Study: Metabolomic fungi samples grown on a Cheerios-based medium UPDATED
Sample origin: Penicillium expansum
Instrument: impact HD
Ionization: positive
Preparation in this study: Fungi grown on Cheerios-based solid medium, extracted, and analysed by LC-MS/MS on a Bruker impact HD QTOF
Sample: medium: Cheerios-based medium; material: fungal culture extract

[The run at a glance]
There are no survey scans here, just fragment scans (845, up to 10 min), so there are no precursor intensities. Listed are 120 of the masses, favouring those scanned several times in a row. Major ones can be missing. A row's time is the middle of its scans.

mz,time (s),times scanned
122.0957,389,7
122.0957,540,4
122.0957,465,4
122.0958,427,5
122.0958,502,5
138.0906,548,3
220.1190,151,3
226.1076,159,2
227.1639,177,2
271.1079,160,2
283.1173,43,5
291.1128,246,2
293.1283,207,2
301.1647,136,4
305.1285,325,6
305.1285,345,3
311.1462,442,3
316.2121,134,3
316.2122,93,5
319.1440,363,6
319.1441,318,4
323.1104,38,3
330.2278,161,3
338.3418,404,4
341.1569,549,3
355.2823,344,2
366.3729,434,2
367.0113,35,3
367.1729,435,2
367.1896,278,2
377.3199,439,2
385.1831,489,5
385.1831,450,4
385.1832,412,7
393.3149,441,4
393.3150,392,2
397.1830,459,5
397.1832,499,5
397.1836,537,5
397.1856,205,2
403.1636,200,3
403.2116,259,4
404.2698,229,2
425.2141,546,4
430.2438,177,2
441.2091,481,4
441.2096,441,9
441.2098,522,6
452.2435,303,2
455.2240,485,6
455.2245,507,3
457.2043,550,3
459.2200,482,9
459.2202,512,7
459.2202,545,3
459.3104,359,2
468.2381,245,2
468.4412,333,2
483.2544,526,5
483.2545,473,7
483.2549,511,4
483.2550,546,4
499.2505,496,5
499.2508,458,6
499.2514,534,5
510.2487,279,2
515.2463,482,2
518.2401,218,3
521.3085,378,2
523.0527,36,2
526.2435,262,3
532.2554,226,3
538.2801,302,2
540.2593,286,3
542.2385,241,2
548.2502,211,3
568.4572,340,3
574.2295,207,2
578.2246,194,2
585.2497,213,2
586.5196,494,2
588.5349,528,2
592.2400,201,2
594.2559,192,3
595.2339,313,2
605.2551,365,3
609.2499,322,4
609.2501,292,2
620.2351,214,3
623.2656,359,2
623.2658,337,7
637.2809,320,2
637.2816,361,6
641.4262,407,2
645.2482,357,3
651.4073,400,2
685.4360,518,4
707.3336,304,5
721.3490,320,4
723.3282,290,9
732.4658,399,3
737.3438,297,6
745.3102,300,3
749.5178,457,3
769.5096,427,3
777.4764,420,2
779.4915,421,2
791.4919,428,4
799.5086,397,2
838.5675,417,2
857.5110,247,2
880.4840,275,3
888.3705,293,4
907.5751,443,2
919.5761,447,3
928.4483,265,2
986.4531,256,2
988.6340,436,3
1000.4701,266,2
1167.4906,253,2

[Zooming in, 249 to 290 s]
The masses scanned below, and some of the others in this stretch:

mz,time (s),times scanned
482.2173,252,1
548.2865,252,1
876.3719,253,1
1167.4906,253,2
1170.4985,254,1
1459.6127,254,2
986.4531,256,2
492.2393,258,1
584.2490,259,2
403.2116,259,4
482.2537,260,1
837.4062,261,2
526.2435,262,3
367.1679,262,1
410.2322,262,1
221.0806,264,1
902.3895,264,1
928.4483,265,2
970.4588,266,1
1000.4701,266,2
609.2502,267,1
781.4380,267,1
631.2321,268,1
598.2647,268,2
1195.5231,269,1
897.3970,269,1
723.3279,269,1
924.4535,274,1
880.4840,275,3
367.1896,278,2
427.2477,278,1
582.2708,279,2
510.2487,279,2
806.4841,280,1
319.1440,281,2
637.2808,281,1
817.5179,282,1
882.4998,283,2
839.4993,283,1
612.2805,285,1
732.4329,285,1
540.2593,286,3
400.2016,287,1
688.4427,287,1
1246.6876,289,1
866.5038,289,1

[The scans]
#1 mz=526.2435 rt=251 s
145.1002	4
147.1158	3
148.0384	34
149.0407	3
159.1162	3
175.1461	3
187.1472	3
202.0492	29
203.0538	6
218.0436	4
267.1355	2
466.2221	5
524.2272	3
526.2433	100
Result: Assigned ions: 466.2221 C27H32NO6+, 202.0492 C11H8NO3+, 148.0384 C8H6NO2+, 145.1002 C11H13+. Ion C29H36NO8+, likely [M+H]+ of C29H35NO8; structure open. Likely class: Steroids and steroid derivatives.
Structure candidates for C29H35NO8 [M+H]+, most likely first:
CC(=O)OCC1(C)C(OC(C)=O)CCC2(C)C3C(O)c4c(cc(-c5cccnc5)oc4=O)OC3(C)CCC12, p=0.45
none of these, p=0.55

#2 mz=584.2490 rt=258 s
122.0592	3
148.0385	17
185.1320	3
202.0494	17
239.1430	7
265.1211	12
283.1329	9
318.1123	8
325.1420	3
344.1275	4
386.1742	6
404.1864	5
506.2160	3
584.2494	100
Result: Fragments: 265.1211 C18H17O2+, 202.0494 C11H8NO3+, 148.0385 C8H6NO2+. Pyripyropene A, C31H37NO10, [M+H]+, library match (level 2). SMILES CC(=O)OCC1(C)C(OC(C)=O)CCC2(C)C1CC(OC(C)=O)C1(C)Oc3cc(-c4cccnc4)oc(=O)c3C(O)C21. Class: Lipids and lipid-like molecules / Steroids and steroid derivatives.

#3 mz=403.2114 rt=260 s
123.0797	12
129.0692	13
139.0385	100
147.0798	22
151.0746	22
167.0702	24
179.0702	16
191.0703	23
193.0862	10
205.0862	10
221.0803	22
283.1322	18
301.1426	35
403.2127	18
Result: Fragments: 301.1426 C18H21O4+, 191.0703 C11H11O3+, 167.0702 C9H11O3+, 151.0746 C9H11O2+, 147.0798 C10H11O+, 139.0385 C7H7O3+. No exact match. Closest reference: 7-desmethylcitreoviridin, COc1cc(=O)oc(C=CC=CC=CC=CC2(C)OC(C)C(C)(O)C2O)c1C ([M+H]+ 389.1959), shifted by +14.0157 (+CH2). (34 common, 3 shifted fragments) So [M+H]+ of C23H30O6. Reads as one more CH2 (methylated form or homolog). The formula is firmer than the structure.

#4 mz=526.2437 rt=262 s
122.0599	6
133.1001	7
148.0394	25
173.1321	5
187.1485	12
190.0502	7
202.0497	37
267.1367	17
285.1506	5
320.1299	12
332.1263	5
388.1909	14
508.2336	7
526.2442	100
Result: Losses from the precursor: H2O to 508.2336. Fragment formulas: 508.2336 C29H34NO7+, 388.1909 C25H26NO3+, 267.1367 C18H19O2+, 202.0497 C11H8NO3+, 148.0394 C8H6NO2+, 133.1001 C10H13+. [M+H]+ of C29H35NO8; a weak lead is CC(=O)OCC1(C)C(OC(C)=O)CCC2(C)C3C(O)c4c(cc(-c5cccnc5)oc4=O)OC3(C)CCC12 or something close to it. Likely class: Steroids and steroid derivatives.
Structure candidates for C29H35NO8 [M+H]+, most likely first:
CC(=O)OCC1(C)C(OC(C)=O)CCC2(C)C3C(O)c4c(cc(-c5cccnc5)oc4=O)OC3(C)CCC12, p=0.40
CC1(COC(=O)C2CC2)C(O)CCC2(C)C1CC(O)C1(C)Oc3cc(-c4cccnc4)oc(=O)c3C(O)C21, p=0.05
none of these, p=0.55

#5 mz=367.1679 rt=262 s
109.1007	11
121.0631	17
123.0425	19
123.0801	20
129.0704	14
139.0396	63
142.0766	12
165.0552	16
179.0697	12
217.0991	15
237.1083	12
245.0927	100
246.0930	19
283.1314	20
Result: Small ions: 123.0801 C8H11O+, 109.1007 C8H13+.

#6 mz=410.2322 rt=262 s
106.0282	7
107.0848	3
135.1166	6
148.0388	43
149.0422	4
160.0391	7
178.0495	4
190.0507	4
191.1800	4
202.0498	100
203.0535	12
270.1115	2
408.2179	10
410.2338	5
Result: Peaks explained: 202.0498 C11H8NO3+, 160.0391 C9H6NO2+, 148.0388 C8H6NO2+, 106.0282 C6H4NO+. [M+H]+ of C25H31NO4; a weak lead is deacetylpyripyropene E, CC12CCC3C(C)(C)C(O)CCC3(C)C1Cc1c(cc(-c3cccnc3)oc1=O)O2 or something close to it.
Structure candidates for C25H31NO4 [M+H]+, most likely first:
deacetylpyripyropene E, CC12CCC3C(C)(C)C(O)CCC3(C)C1Cc1c(cc(-c3cccnc3)oc1=O)O2, p=0.41
CC(=CCc1c(O)cc(-c2cccnc2)oc1=O)CCC=C(C)CCC1OC1(C)C, p=0.16
none of these, p=0.43

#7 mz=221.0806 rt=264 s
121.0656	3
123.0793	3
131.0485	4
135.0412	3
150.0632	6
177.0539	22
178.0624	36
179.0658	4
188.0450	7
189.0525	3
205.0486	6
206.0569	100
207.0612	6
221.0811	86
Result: Fragments: 205.0486 C11H9O4+, 177.0539 C10H9O3+, 131.0485 C9H7O+. Ion formula C12H13O4+; adduct and structure open. Likely class: Benzopyrans.

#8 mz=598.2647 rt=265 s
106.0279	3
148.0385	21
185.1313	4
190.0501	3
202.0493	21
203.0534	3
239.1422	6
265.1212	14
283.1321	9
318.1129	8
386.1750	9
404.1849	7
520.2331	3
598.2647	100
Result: Ion formula C32H40NO10+; adduct and structure open. Likely class: Steroids and steroid derivatives.

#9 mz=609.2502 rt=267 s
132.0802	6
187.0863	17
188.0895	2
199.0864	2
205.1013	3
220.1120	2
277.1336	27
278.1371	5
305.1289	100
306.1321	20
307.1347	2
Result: Tentative composition C38H33N4O4+. Likely class: Diazines.

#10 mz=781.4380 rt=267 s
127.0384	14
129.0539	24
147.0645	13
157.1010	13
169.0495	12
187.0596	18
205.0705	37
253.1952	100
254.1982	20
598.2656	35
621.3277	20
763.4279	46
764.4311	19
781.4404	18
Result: Peaks explained: 253.1952 C19H25+, 205.0705 C8H13O6+. Ion C41H65O14+, likely [M+H]+ of C41H64O14; structure open. Likely class: Steroids and steroid derivatives.

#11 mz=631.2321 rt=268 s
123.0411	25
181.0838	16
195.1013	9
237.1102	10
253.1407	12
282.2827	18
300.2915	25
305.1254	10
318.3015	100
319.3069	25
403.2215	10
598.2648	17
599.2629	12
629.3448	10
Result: Tentative composition C38H32N4NaO4+. Another ion of the same compound would help confirm this. Much of the strong signal is not assigned to this ion.

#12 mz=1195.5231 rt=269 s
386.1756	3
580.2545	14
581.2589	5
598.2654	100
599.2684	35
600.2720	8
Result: Ion formula C64H79N2O20+; adduct and structure open. Another ion of the same compound would help confirm this. Much of the strong signal is not assigned to this ion.

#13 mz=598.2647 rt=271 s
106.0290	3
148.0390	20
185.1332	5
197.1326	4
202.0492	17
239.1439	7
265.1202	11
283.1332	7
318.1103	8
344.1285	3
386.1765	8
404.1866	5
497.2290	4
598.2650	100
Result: Fragments: 318.1103 C20H16NO3+, 283.1332 C18H19O3+, 265.1202 C18H17O2+, 202.0492 C11H8NO3+, 197.1326 C15H17+, 148.0390 C8H6NO2+. Ion C32H40NO10+, likely [M+H]+ of C32H39NO10; structure open. Likely class: Steroids and steroid derivatives.
Structure candidates for C32H39NO10 [M+H]+, most likely first:
Pyripyropene B, CCC(=O)OCC1(C)C(OC(C)=O)CCC2(C)C1CC(OC(C)=O)C1(C)Oc3cc(-c4cccnc4)oc(=O)c3C(O)C21, p=0.14
Pyripyropene D, CCC(=O)OC1CCC2(C)C(CC(OC(C)=O)C3(C)Oc4cc(-c5cccnc5)oc(=O)c4C(O)C23)C1(C)COC(C)=O, p=0.11
Pyripyropene C, CCC(=O)OC1CC2C(C)(COC(C)=O)C(OC(C)=O)CCC2(C)C2C(O)c3c(cc(-c4cccnc4)oc3=O)OC12C, p=0.09
none of these, p=0.66

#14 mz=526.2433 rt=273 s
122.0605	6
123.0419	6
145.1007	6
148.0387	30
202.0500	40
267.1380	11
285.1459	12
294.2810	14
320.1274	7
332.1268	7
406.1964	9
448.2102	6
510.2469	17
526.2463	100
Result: Small ions: 145.1007 C11H13+.

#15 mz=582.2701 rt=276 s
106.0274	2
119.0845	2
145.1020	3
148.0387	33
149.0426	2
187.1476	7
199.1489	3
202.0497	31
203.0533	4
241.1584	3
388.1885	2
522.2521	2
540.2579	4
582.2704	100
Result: Losses from the precursor: C2H2O to 540.2579. Fragments: 202.0497 C11H8NO3+, 187.1476 C14H19+, 148.0387 C8H6NO2+. Ion C32H40NO9+, likely [M+H]+ of C32H39NO9; structure open. Likely class: Steroids and steroid derivatives.
Structure candidates for C32H39NO9 [M+H]+, most likely first:
Pyripyropene M, CCC(=O)OC1CC2C(C)(COC(C)=O)C(OC(C)=O)CCC2(C)C2Cc3c(cc(-c4cccnc4)oc3=O)OC12C, p=0.39
CCC(=O)OCC1(COC(C)=O)C(OC(C)=O)CCC2(C)C3Cc4c(cc(-c5cccnc5)oc4=O)OC3(C)CCC21 (in silico), p=0.03
none of these, p=0.58

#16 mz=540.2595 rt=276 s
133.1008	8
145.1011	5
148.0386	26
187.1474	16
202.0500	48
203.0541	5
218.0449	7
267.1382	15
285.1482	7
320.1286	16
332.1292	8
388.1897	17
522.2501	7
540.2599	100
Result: Fragment formulas: 388.1897 C25H26NO3+, 202.0500 C11H8NO3+, 187.1474 C14H19+, 148.0386 C8H6NO2+. Ion C30H38NO8+, likely [M+H]+ of C30H37NO8; structure open. Likely class: Steroids and steroid derivatives.
Structure candidates for C30H37NO8 [M+H]+, most likely first:
CCC(=O)OC1CCC2(C)C3C(O)c4c(cc(-c5cccnc5)oc4=O)OC3(C)CCC2C1(C)COC(C)=O (in silico), p=0.06
Pyripyropene Q, CCC(=O)OCC1(C)C(OC(C)=O)CCC2(C)C3C(O)c4c(cc(-c5cccnc5)oc4=O)OC3(C)CCC12, p=0.06
CC(=O)OC1CC2C3(C)COC(C)(C)OC3CCC2(C)C2C(O)c3c(cc(-c4cccnc4)oc3=O)OC12C, p=0.04
none of these, p=0.84

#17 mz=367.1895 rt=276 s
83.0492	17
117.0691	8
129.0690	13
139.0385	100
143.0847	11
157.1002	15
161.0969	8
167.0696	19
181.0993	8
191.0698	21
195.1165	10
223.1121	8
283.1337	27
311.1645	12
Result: Assigned product ions: 191.0698 C11H11O3+, 167.0696 C9H11O3+, 157.1002 C12H13+, 139.0385 C7H7O3+, 129.0690 C10H9+, 83.0492 C5H7O+. Tentative composition C23H27O4+.

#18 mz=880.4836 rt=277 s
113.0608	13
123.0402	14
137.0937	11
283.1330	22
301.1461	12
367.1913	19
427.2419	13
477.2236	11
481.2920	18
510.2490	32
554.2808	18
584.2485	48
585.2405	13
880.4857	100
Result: Not annotated.

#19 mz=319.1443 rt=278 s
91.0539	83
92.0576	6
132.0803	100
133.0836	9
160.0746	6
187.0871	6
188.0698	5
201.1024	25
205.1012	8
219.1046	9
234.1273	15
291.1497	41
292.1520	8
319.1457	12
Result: Fragments: 201.1024 C12H13N2O+, 132.0803 C9H10N+, 91.0539 C7H7+. Ion C20H19N2O2+, likely [M+H]+ of C20H18N2O2; structure open. Likely class: Diazines.
Structure candidates for C20H18N2O2 [M+H]+, most likely first:
3,6-dibenzylidene-1,4-dimethylpiperazine-2,5-dione, Cn1c(=O)c(=Cc2ccccc2)n(C)c(=O)c1=Cc1ccccc1, p=0.48
none of these, p=0.52

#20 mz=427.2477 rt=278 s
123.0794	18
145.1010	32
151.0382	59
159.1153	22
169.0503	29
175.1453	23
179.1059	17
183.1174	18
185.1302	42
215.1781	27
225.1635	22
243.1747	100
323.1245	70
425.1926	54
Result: Fragments: 243.1747 C17H23O+, 215.1781 C16H23+, 151.0382 C8H7O3+, 145.1010 C11H13+. Ion formula C26H35O5+; adduct and structure open.

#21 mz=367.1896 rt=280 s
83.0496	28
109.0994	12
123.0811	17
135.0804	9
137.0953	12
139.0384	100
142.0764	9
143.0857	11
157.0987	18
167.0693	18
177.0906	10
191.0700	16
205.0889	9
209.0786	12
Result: Peaks explained: 139.0384 C7H7O3+, 83.0496 C5H7O+. Tentative composition C23H27O4+.

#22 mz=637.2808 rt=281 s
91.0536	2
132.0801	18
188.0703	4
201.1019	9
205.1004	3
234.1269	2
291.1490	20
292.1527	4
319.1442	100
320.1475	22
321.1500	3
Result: Elutes with scan 19, and the two masses fit one molecule, C20H18N2O2, as [M+H]+ there and [2M+H]+ here. That would make the ion C40H37N4O4+.

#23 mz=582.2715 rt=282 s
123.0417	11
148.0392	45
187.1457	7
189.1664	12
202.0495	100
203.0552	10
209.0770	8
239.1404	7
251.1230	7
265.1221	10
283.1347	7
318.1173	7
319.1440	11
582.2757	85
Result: Unknown.

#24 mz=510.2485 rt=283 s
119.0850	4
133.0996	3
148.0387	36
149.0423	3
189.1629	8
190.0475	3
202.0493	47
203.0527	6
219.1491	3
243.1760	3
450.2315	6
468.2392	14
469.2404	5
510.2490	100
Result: Fragment formulas: 202.0493 C11H8NO3+, 189.1629 C14H21+, 148.0387 C8H6NO2+, 119.0850 C9H11+. Ion C29H36NO7+, likely [M+H]+ of C29H35NO7; structure open. Likely class: Steroids and steroid derivatives.

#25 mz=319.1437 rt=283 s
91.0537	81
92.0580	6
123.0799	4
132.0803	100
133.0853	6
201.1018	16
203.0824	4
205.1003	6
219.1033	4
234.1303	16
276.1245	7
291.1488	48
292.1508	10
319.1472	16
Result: Assigned ions: 291.1488 C19H19N2O+, 132.0803 C9H10N+, 91.0537 C7H7+. Ion C20H19N2O2+, likely [M+H]+ of C20H18N2O2; structure open. Likely class: Diazines.
Structure candidates for C20H18N2O2 [M+H]+, most likely first:
3,6-dibenzylidene-1,4-dimethylpiperazine-2,5-dione, Cn1c(=O)c(=Cc2ccccc2)n(C)c(=O)c1=Cc1ccccc1, p=0.48
none of these, p=0.52

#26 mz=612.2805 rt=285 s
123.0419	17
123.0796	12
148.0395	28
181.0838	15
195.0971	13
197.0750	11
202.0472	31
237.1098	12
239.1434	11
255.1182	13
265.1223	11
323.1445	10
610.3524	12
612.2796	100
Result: Ion formula C33H42NO10+; adduct and structure open. This scan alone may not settle the call.

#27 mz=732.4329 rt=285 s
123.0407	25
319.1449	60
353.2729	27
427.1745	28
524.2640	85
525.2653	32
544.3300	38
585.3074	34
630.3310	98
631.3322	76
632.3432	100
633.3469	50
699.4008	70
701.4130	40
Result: Unassigned.

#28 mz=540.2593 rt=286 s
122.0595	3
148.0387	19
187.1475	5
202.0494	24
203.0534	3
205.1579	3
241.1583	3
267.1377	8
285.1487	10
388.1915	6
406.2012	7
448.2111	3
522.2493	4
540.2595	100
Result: Assigned ions: 202.0494 C11H8NO3+, 148.0387 C8H6NO2+. Ion C30H38NO8+, likely [M+H]+ of C30H37NO8; structure open. Likely class: Steroids and steroid derivatives.
Structure candidates for C30H37NO8 [M+H]+, most likely first:
CCC(=O)OC1CCC2(C)C3C(O)c4c(cc(-c5cccnc5)oc4=O)OC3(C)CCC2C1(C)COC(C)=O (in silico), p=0.06
Pyripyropene Q, CCC(=O)OCC1(C)C(OC(C)=O)CCC2(C)C3C(O)c4c(cc(-c5cccnc5)oc4=O)OC3(C)CCC12, p=0.06
CC(=O)OC1CC2C3(C)COC(C)(C)OC3CCC2(C)C2C(O)c3c(cc(-c4cccnc4)oc3=O)OC12C, p=0.04
none of these, p=0.84

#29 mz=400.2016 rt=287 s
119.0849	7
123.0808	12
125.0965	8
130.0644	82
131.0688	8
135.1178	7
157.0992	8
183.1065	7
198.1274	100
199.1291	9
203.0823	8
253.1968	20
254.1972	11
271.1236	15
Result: Tentative composition C25H26N3O2+.

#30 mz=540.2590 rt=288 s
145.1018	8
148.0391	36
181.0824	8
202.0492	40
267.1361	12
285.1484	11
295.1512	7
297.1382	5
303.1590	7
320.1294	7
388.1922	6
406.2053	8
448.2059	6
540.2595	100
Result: Ion C30H38NO8+, likely [M+H]+ of C30H37NO8; structure open. Likely class: Steroids and steroid derivatives. This scan alone may not settle the call.
Structure candidates for C30H37NO8 [M+H]+, most likely first:
CCC(=O)OC1CCC2(C)C3C(O)c4c(cc(-c5cccnc5)oc4=O)OC3(C)CCC2C1(C)COC(C)=O (in silico), p=0.06
Pyripyropene Q, CCC(=O)OCC1(C)C(OC(C)=O)CCC2(C)C3C(O)c4c(cc(-c5cccnc5)oc4=O)OC3(C)CCC12, p=0.05
CC(=O)OC1CC2C3(C)COC(C)(C)OC3CCC2(C)C2C(O)c3c(cc(-c4cccnc4)oc3=O)OC12C, p=0.03
none of these, p=0.86

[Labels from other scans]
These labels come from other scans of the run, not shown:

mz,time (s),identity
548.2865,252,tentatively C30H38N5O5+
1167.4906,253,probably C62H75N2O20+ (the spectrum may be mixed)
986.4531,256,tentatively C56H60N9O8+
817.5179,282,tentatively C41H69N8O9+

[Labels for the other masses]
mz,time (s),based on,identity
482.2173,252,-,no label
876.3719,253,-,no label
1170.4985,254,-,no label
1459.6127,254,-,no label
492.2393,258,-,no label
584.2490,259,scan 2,"putatively Pyripyropene A, C31H37NO10 [M+H]+"
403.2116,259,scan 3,probably C23H30O6 [M+H]+
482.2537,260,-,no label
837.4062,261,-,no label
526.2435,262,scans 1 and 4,"tentatively CC(=O)OCC1(C)C(OC(C)=O)CCC2(C)C3C(O)c4c(cc(-c5cccnc5)oc4=O)OC3(C)CCC12 or an isomer, C29H35NO8 [M+H]+"
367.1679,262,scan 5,no label
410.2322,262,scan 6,"tentatively deacetylpyripyropene E or an isomer, C25H31NO4 [M+H]+"
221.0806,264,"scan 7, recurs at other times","C12H13O4+ (perhaps background, or a peak's tail)"
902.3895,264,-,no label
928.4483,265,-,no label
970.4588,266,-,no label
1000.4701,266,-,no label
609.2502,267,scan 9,tentatively C38H33N4O4+
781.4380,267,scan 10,probably C41H64O14 [M+H]+
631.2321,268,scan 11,tentatively C38H32N4NaO4+ (the spectrum may be mixed)
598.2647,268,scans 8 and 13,probably C32H39NO10 [M+H]+
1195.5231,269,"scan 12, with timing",probably [2M+H]+ of the molecule that gives 598.2647 (C32H39NO10)
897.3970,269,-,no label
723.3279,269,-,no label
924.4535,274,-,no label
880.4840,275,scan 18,no label
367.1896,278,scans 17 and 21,tentatively C23H27O4+
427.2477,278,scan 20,C26H35O5+
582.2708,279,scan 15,probably C32H39NO9 [M+H]+
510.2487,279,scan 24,probably C29H35NO7 [M+H]+
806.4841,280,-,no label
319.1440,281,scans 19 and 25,probably C20H18N2O2 [M+H]+
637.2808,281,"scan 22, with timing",probably [2M+H]+ of the molecule that gives 319.1440 (C20H18N2O2)
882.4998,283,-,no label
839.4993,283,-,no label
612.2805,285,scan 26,probably C33H42NO10+
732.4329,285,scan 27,no label
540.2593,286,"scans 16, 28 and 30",probably C30H37NO8 [M+H]+
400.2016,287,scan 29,tentatively C25H26N3O2+
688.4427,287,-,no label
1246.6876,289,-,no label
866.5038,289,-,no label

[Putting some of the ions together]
- At 268 s, 2 masses probably come from one molecule, C32H39NO10: 598.2647 [M+H]+ and 1195.5231 [2M+H]+.
- At 281 s, 2 masses probably come from one molecule, C20H18N2O2: 319.1440 [M+H]+ and 637.2808 [2M+H]+.